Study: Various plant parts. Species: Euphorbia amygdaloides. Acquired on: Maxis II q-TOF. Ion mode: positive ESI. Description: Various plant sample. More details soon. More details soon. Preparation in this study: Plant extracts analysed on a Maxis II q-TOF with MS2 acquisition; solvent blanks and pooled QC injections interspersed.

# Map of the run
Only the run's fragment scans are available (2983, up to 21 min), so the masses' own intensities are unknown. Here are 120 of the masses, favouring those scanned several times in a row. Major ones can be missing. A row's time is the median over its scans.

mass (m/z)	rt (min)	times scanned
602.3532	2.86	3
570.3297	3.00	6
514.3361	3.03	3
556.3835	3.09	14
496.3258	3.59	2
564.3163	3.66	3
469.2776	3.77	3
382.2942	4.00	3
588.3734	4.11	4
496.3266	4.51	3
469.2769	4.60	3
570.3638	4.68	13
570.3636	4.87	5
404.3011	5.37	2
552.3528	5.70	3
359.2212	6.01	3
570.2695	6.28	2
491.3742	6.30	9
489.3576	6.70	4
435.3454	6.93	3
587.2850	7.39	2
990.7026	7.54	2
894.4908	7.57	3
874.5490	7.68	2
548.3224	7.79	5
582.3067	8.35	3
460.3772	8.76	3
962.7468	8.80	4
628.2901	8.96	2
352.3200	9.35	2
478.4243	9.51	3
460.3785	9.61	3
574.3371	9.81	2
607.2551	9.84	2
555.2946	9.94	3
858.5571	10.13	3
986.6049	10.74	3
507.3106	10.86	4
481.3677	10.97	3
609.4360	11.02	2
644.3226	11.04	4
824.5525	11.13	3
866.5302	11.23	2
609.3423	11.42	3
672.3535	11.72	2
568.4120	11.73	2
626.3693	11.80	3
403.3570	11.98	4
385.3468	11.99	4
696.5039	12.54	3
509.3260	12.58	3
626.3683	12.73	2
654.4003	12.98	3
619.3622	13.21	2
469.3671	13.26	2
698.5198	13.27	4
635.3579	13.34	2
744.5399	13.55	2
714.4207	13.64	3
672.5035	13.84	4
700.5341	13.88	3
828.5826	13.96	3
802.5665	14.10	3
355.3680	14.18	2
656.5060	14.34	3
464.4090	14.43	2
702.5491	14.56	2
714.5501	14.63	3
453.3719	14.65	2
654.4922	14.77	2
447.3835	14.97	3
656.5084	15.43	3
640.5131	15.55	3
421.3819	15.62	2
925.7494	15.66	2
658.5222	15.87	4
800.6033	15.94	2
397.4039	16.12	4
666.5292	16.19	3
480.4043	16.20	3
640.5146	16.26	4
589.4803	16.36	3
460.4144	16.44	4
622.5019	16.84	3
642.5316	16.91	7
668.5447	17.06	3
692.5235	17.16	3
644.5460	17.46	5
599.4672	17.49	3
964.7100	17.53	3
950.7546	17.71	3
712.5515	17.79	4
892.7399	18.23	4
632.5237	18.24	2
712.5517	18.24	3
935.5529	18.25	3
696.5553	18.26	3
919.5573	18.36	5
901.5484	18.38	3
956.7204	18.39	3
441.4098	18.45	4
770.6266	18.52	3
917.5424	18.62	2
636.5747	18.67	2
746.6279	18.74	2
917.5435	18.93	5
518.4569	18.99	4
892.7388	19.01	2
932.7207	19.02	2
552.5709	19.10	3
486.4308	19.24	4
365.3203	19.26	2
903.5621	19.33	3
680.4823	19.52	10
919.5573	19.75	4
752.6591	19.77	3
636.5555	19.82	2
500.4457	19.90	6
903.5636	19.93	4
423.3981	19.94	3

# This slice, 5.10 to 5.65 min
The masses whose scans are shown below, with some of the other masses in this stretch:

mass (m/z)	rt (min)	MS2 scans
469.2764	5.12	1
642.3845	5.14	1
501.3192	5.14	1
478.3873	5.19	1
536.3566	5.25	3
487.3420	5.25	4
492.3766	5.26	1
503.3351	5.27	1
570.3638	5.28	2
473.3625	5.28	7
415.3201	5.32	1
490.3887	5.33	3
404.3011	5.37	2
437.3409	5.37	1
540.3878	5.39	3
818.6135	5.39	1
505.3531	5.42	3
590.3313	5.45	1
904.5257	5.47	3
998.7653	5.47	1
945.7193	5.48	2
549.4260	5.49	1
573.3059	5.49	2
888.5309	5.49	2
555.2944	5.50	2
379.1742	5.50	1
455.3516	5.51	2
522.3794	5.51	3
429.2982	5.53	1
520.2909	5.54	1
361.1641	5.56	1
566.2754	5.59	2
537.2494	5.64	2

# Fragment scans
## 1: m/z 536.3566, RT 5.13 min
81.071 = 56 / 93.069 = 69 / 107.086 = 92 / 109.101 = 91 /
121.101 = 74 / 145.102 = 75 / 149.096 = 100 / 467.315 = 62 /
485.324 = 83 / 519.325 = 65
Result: Ion formula C30H50NO7+; adduct and structure open.

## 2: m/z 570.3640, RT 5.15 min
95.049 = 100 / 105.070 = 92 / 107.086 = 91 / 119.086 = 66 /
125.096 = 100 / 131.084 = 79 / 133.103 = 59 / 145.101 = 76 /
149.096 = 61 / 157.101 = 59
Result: Likely formula C30H48O9 ([M+NH4]+, ion C30H52NO9+).
Fragment ions:
- m/z 95.049 C6H7O+
- m/z 119.086 C9H11+
- m/z 125.096 C8H13O+
- m/z 131.084 C10H11+
- m/z 145.101 C11H13+
- m/z 149.096 C10H13O+
- m/z 157.101 C12H13+

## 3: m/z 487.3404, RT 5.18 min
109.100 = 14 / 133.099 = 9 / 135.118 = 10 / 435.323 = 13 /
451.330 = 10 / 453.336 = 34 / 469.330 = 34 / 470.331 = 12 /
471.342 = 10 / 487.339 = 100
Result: Ion formula C30H47O5+; adduct and structure open.

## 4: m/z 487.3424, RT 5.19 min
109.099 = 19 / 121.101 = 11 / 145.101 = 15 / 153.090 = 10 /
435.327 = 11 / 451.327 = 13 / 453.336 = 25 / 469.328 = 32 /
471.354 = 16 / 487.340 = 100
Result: Ion formula probably C30H47O5+.

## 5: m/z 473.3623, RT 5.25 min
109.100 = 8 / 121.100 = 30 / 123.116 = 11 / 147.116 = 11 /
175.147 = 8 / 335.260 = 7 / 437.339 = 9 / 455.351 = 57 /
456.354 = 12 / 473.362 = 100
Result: Ion formula C30H49O4+; adduct and structure open.
Fragment ions:
- m/z 109.100 C8H13+
- m/z 123.116 C9H15+
- m/z 147.116 C11H15+
- m/z 175.147 C13H19+
- m/z 437.339 C30H45O2+
- m/z 455.351 C30H47O3+
- m/z 473.362 C30H49O4+ (precursor)

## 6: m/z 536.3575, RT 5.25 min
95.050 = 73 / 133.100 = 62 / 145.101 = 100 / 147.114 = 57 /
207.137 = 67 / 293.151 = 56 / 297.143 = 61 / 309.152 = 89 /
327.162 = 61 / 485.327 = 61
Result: Ion formula probably C30H50NO7+.

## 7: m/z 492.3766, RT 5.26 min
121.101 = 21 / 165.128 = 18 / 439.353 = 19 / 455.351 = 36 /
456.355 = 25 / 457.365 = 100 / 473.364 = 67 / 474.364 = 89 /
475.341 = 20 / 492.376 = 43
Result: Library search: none. No formula scored well. Mass differences fit H2O to 474.364, 2 H2O to 456.355.

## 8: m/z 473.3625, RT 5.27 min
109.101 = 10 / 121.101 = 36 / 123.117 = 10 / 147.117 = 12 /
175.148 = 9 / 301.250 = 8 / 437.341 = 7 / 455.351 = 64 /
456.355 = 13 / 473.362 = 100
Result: Ion formula C30H49O4+; adduct and structure open.
Fragment ions:
- m/z 109.101 C8H13+
- m/z 123.117 C9H15+
- m/z 175.148 C13H19+
- m/z 301.250 C21H33O+
- m/z 455.351 C30H47O3+
- m/z 473.362 C30H49O4+ (precursor)

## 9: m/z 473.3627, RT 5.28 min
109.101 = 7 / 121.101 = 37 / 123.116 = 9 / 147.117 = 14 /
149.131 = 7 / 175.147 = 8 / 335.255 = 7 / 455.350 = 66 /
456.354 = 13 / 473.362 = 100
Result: Ion formula C30H49O4+; adduct and structure open.
Fragment ions:
- m/z 109.101 C8H13+
- m/z 123.116 C9H15+
- m/z 147.117 C11H15+
- m/z 149.131 C11H17+
- m/z 175.147 C13H19+
- m/z 335.255 C21H35O3+
- m/z 455.350 C30H47O3+
- m/z 473.362 C30H49O4+ (precursor)

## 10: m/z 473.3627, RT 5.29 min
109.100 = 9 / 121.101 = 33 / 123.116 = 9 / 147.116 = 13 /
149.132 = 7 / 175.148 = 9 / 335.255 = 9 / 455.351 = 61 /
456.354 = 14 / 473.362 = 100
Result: Ion formula C30H49O4+; adduct and structure open.
Fragment ions:
- m/z 109.100 C8H13+
- m/z 123.116 C9H15+
- m/z 147.116 C11H15+
- m/z 149.132 C11H17+
- m/z 175.148 C13H19+
- m/z 335.255 C21H35O3+
- m/z 455.351 C30H47O3+
- m/z 473.362 C30H49O4+ (precursor)

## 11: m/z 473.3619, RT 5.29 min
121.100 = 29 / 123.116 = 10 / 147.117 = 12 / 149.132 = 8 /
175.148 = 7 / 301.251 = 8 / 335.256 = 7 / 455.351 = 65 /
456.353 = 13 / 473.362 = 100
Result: Ion formula C30H49O4+; adduct and structure open.
Fragment ions:
- m/z 123.116 C9H15+
- m/z 147.117 C11H15+
- m/z 149.132 C11H17+
- m/z 301.251 C21H33O+
- m/z 335.256 C21H35O3+
- m/z 455.351 C30H47O3+
- m/z 473.362 C30H49O4+ (precursor)

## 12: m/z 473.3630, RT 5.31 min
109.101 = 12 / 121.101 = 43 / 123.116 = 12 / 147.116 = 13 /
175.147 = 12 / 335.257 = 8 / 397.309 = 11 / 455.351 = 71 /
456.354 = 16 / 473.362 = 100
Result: Ion formula C30H49O4+; adduct and structure open.
Fragment ions:
- m/z 109.101 C8H13+
- m/z 123.116 C9H15+
- m/z 147.116 C11H15+
- m/z 175.147 C13H19+
- m/z 335.257 C21H35O3+
- m/z 397.309 C27H41O2+
- m/z 455.351 C30H47O3+
- m/z 473.362 C30H49O4+ (precursor)

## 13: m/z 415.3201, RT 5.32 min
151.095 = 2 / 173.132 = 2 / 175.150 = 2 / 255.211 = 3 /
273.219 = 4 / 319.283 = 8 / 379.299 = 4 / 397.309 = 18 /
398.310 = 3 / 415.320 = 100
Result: Ion formula C27H43O3+; adduct and structure open.
Fragment ions:
- m/z 173.132 C13H17+
- m/z 273.219 C19H29O+
- m/z 397.309 C27H41O2+
- m/z 415.320 C27H43O3+ (precursor)

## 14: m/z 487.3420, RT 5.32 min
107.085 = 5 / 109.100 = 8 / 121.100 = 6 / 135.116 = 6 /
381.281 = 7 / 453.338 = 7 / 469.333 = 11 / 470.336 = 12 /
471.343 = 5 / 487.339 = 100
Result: Ion formula C30H47O5+; adduct and structure open.

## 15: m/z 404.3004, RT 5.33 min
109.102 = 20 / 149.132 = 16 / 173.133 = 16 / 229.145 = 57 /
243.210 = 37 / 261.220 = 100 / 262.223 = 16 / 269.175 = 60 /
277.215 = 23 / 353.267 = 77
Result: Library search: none. Formula candidates: C21H42NO6+ 0.41. Fragments with one fitting formula: 149.132 C11H17+.

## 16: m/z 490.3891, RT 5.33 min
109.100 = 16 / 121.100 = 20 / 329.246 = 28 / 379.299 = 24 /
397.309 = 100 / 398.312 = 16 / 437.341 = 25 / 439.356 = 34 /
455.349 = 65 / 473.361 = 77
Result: Ion formula probably C30H52NO4+.
Fragment ions:
- m/z 109.100 C8H13+
- m/z 329.246 C22H33O2+
- m/z 379.299 C27H39O+
- m/z 397.309 C27H41O2+
- m/z 437.341 C30H45O2+
- m/z 455.349 C30H47O3+
- m/z 473.361 C30H49O4+

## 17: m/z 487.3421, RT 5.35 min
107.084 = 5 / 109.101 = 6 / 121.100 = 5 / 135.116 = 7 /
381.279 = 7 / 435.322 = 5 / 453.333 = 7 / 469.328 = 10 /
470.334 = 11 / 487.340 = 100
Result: Ion formula probably C30H47O5+.

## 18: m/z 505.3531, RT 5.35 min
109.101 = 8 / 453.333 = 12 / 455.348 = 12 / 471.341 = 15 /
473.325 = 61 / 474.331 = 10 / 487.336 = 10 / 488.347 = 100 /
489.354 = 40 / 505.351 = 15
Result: Likely formula C30H48O6 ([M+H]+, ion C30H49O6+).
Fragment ions:
- m/z 109.101 C8H13+
- m/z 473.325 C29H45O5+
- m/z 474.331 C29H46O5+•
- m/z 488.347 C30H48O5+•
- m/z 505.351 C30H49O6+ (precursor)

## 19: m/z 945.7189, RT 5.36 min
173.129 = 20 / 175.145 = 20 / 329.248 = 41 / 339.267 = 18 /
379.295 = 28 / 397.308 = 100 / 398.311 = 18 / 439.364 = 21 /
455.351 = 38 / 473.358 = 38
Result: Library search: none. No formula scored well.

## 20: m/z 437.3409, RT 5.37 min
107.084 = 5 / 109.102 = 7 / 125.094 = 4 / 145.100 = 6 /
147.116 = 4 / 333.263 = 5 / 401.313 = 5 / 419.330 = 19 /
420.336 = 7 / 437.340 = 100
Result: Ion formula C30H45O2+; adduct and structure open.

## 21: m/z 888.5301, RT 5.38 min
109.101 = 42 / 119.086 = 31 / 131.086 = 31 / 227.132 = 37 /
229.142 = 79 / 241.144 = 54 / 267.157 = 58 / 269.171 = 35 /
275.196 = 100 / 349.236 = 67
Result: Ion formula probably C45H78NO16+.
Fragment ions:
- m/z 109.101 C8H13+
- m/z 119.086 C9H11+
- m/z 229.142 C12H21O4+
- m/z 241.144 C16H19NO+•
- m/z 267.157 C15H23O4+
- m/z 349.236 C21H33O4+

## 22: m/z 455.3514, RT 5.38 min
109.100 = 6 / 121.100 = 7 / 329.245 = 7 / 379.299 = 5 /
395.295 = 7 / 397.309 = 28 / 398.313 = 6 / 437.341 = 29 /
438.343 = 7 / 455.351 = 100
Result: Ion formula C30H47O3+; adduct and structure open.
Fragment ions:
- m/z 109.100 C8H13+
- m/z 329.245 C22H33O2+
- m/z 379.299 C27H39O+
- m/z 397.309 C27H41O2+
- m/z 437.341 C30H45O2+
- m/z 455.351 C30H47O3+ (precursor)

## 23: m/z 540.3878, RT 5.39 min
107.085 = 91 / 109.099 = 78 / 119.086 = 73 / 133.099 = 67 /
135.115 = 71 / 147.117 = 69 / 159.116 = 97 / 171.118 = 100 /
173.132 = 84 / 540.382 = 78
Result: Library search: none. No formula scored well. Fragments with one fitting formula: 173.132 C13H17+, 159.116 C12H15+, 135.115 C10H15+, 107.085 C8H11+.

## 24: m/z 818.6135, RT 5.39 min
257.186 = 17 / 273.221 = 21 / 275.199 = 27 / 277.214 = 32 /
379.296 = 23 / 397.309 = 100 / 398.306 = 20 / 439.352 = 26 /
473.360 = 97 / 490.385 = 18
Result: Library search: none. No formula scored well.

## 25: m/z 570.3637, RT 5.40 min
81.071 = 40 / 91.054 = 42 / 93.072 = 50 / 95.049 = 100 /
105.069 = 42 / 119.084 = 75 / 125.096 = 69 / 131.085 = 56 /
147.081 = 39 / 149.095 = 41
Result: Likely formula C30H48O9 ([M+NH4]+, ion C30H52NO9+).
Fragment ions:
- m/z 91.054 C7H7+
- m/z 95.049 C6H7O+
- m/z 105.069 C8H9+
- m/z 119.084 C9H11+
- m/z 125.096 C8H13O+
- m/z 131.085 C10H11+
- m/z 149.095 C10H13O+

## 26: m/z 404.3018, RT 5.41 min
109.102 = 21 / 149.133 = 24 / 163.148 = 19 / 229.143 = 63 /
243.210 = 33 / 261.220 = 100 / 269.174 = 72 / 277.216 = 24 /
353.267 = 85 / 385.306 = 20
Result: Likely formula C21H38O6 ([M+NH4]+, ion C21H42NO6+).

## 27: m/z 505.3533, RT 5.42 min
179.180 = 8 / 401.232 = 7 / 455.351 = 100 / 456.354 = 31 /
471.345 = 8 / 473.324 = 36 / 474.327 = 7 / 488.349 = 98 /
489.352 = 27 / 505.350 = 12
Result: Likely formula C30H48O6 ([M+H]+, ion C30H49O6+).

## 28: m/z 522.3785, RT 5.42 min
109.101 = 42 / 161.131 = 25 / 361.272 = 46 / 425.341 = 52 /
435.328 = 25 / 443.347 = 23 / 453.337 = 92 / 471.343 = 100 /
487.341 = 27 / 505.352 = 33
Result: Likely formula C30H48O6 ([M+NH4]+, ion C30H52NO6+).
Fragment ions:
- m/z 109.101 C8H13+
- m/z 361.272 C23H37O3+
- m/z 443.347 C29H47O3+
- m/z 487.341 C30H47O5+
- m/z 505.352 C30H49O6+

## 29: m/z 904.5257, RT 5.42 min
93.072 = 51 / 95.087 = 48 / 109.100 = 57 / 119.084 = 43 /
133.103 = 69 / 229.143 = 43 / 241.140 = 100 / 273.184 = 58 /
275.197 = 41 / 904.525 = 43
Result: Ion formula probably C45H78NO17+.

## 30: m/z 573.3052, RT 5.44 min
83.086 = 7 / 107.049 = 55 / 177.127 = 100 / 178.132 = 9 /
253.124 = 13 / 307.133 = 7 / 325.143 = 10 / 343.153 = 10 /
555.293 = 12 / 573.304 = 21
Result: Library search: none. No formula scored well. Mass differences fit H2O to 555.293. Fragments with one fitting formula: 107.049 C7H7O+, 83.086 C6H11+.

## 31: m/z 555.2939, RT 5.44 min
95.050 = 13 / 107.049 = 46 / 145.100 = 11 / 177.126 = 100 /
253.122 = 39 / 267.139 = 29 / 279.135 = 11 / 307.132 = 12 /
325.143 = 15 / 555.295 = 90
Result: Ion formula probably C32H43O8+.
Fragment ions:
- m/z 107.049 C7H7O+
- m/z 145.100 C11H13+
- m/z 177.126 C12H17O+
- m/z 253.122 C17H17O2+
- m/z 307.132 C20H19O3+
- m/z 325.143 C20H21O4+
- m/z 555.295 C32H43O8+ (precursor)

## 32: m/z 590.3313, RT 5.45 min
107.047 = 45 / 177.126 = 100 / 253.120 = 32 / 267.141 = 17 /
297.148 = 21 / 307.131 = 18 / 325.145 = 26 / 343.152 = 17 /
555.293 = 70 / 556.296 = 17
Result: Likely formula C32H44O9 ([M+NH4]+, ion C32H48NO9+). A better scan would help confirm this.
Fragment ions:
- m/z 177.126 C12H17O+
- m/z 253.120 C17H17O2+
- m/z 297.148 C19H21O3+
- m/z 307.131 C20H19O3+
- m/z 343.152 C20H23O5+
- m/z 555.293 C32H43O8+

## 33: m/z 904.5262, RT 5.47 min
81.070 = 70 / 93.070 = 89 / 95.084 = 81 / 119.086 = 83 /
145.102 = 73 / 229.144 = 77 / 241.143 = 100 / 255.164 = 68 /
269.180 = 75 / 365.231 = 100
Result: Ion formula probably C45H78NO17+.
Fragment ions:
- m/z 81.070 C6H9+
- m/z 93.070 C7H9+
- m/z 95.084 C7H11+
- m/z 229.144 C15H19NO+•
- m/z 241.143 C13H21O4+
- m/z 365.231 C21H33O5+

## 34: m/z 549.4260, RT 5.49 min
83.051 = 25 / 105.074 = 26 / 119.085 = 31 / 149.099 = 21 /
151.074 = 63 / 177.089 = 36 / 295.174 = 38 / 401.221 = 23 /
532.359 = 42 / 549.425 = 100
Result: Ion formula probably C32H57N2O5+. This ion alone may not settle the call.

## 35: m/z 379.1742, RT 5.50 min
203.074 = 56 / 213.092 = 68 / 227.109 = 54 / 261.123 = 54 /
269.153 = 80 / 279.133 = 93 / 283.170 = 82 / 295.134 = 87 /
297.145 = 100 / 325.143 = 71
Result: Likely formula C20H26O7 ([M+H]+, ion C20H27O7+).

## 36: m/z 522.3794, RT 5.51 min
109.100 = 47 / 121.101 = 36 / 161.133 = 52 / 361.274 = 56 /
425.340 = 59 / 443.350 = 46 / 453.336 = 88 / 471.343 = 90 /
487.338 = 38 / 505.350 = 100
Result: Likely formula C30H48O6 ([M+NH4]+, ion C30H52NO6+).

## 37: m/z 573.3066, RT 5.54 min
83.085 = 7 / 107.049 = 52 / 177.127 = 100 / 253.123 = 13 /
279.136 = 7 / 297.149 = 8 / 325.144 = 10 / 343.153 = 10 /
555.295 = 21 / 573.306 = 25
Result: Elutes with scan 32, and the two masses fit one molecule, C32H44O9, as [M+NH4]+ there and [M+H]+ here. Going by this scan only: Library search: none. Formula candidates: C33H41N4O5+ 0.14; C28H46N4NaO5S+ 0.11. Mass differences fit H2O to 555.295. Fragments with one fitting formula: 107.049 C7H7O+, 83.085 C6H11+.

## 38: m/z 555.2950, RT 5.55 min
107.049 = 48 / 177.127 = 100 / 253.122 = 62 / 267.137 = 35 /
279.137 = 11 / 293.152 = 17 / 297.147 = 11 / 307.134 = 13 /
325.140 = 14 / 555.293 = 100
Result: Comes out with scan 32, and together they fit one molecule, C32H44O9, as [M+NH4]+ there and [M+H-H2O]+ here. That would make the ion C32H43O8+.
Fragment ions:
- m/z 107.049 C7H7O+
- m/z 177.127 C12H17O+
- m/z 253.122 C17H17O2+
- m/z 267.137 C18H19O2+
- m/z 279.137 C19H19O2+
- m/z 293.152 C20H21O2+
- m/z 297.147 C19H21O3+
- m/z 325.140 C20H21O4+
- m/z 555.293 C32H43O8+ (precursor)

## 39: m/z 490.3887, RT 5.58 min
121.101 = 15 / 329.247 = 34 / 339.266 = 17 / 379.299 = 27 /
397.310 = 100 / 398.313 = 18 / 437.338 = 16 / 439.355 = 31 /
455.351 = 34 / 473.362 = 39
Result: Ion formula probably C30H52NO4+.
Fragment ions:
- m/z 329.247 C22H33O2+
- m/z 379.299 C27H39O+
- m/z 437.338 C30H45O2+
- m/z 455.351 C30H47O3+
- m/z 473.362 C30H49O4+

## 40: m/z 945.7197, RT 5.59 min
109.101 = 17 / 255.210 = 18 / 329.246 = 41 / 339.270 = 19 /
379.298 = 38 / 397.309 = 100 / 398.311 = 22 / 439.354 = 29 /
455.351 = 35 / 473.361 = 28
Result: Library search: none. No formula scored well. Fragments with one fitting formula: 109.101 C8H13+.

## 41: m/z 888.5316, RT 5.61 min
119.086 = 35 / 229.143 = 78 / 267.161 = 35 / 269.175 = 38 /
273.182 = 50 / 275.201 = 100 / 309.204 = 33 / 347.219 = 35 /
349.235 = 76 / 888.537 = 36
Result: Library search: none. No formula scored well.

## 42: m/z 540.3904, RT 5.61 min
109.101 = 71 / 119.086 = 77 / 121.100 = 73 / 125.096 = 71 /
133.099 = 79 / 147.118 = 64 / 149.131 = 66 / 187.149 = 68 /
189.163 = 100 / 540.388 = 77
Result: Ion formula C30H54NO7+; adduct and structure open.
Fragment ions:
- m/z 109.101 C8H13+
- m/z 119.086 C9H11+
- m/z 125.096 C8H13O+
- m/z 149.131 C11H17+
- m/z 189.163 C14H21+
- m/z 540.388 C30H54NO7+ (precursor)

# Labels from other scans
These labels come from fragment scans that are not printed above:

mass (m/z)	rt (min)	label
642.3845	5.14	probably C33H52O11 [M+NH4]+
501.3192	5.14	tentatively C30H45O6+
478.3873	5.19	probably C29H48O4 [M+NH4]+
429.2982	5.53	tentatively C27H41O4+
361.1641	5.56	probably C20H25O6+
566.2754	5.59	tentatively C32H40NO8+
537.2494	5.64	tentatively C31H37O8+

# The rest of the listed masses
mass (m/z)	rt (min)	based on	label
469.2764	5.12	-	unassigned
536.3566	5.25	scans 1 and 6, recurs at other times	probably C30H50NO7+ (perhaps background, or a peak's tail)
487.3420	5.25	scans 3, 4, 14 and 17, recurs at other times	probably C30H47O5+ (perhaps background, or a peak's tail)
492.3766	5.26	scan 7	unassigned
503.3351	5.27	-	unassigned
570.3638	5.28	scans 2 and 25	probably C30H48O9 [M+NH4]+
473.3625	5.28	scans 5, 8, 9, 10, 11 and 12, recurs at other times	C30H49O4+ (perhaps background, or a peak's tail)
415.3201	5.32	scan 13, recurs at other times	C27H43O3+ (perhaps background, or a peak's tail)
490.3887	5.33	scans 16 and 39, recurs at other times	tentatively C30H52NO4+ (perhaps background, or a peak's tail)
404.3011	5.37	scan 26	probably C21H38O6 [M+NH4]+
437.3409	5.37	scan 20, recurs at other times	probably C30H45O2+ (perhaps background, or a peak's tail)
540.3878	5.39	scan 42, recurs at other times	C30H54NO7+ (perhaps background, or a peak's tail)
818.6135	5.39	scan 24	unassigned
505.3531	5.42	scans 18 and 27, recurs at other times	probably C30H48O6 [M+H]+ (perhaps background, or a peak's tail)
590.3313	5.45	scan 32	probably C32H44O9 [M+NH4]+
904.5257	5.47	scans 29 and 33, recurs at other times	tentatively C45H78NO17+ (perhaps background, or a peak's tail)
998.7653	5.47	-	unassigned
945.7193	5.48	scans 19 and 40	unassigned
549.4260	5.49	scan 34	tentatively C32H57N2O5+
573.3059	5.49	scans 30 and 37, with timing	probably [M+H]+ of the molecule that gives 590.3313 (C32H44O9)
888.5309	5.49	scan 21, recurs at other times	tentatively C45H78NO16+ (perhaps background, or a peak's tail)
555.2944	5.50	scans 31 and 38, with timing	probably [M+H-H2O]+ of the molecule that gives 590.3313 (C32H44O9)
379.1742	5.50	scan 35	probably C20H26O7 [M+H]+
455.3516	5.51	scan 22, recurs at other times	C30H47O3+ (perhaps background, or a peak's tail)
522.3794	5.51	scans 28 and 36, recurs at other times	probably C30H48O6 [M+NH4]+ (perhaps background, or a peak's tail)
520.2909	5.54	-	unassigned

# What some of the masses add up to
- At 5.45 min, 3 masses probably come from one molecule, C32H44O9: 590.3313 [M+NH4]+, 573.3059 [M+H]+ and 555.2944 [M+H-H2O]+.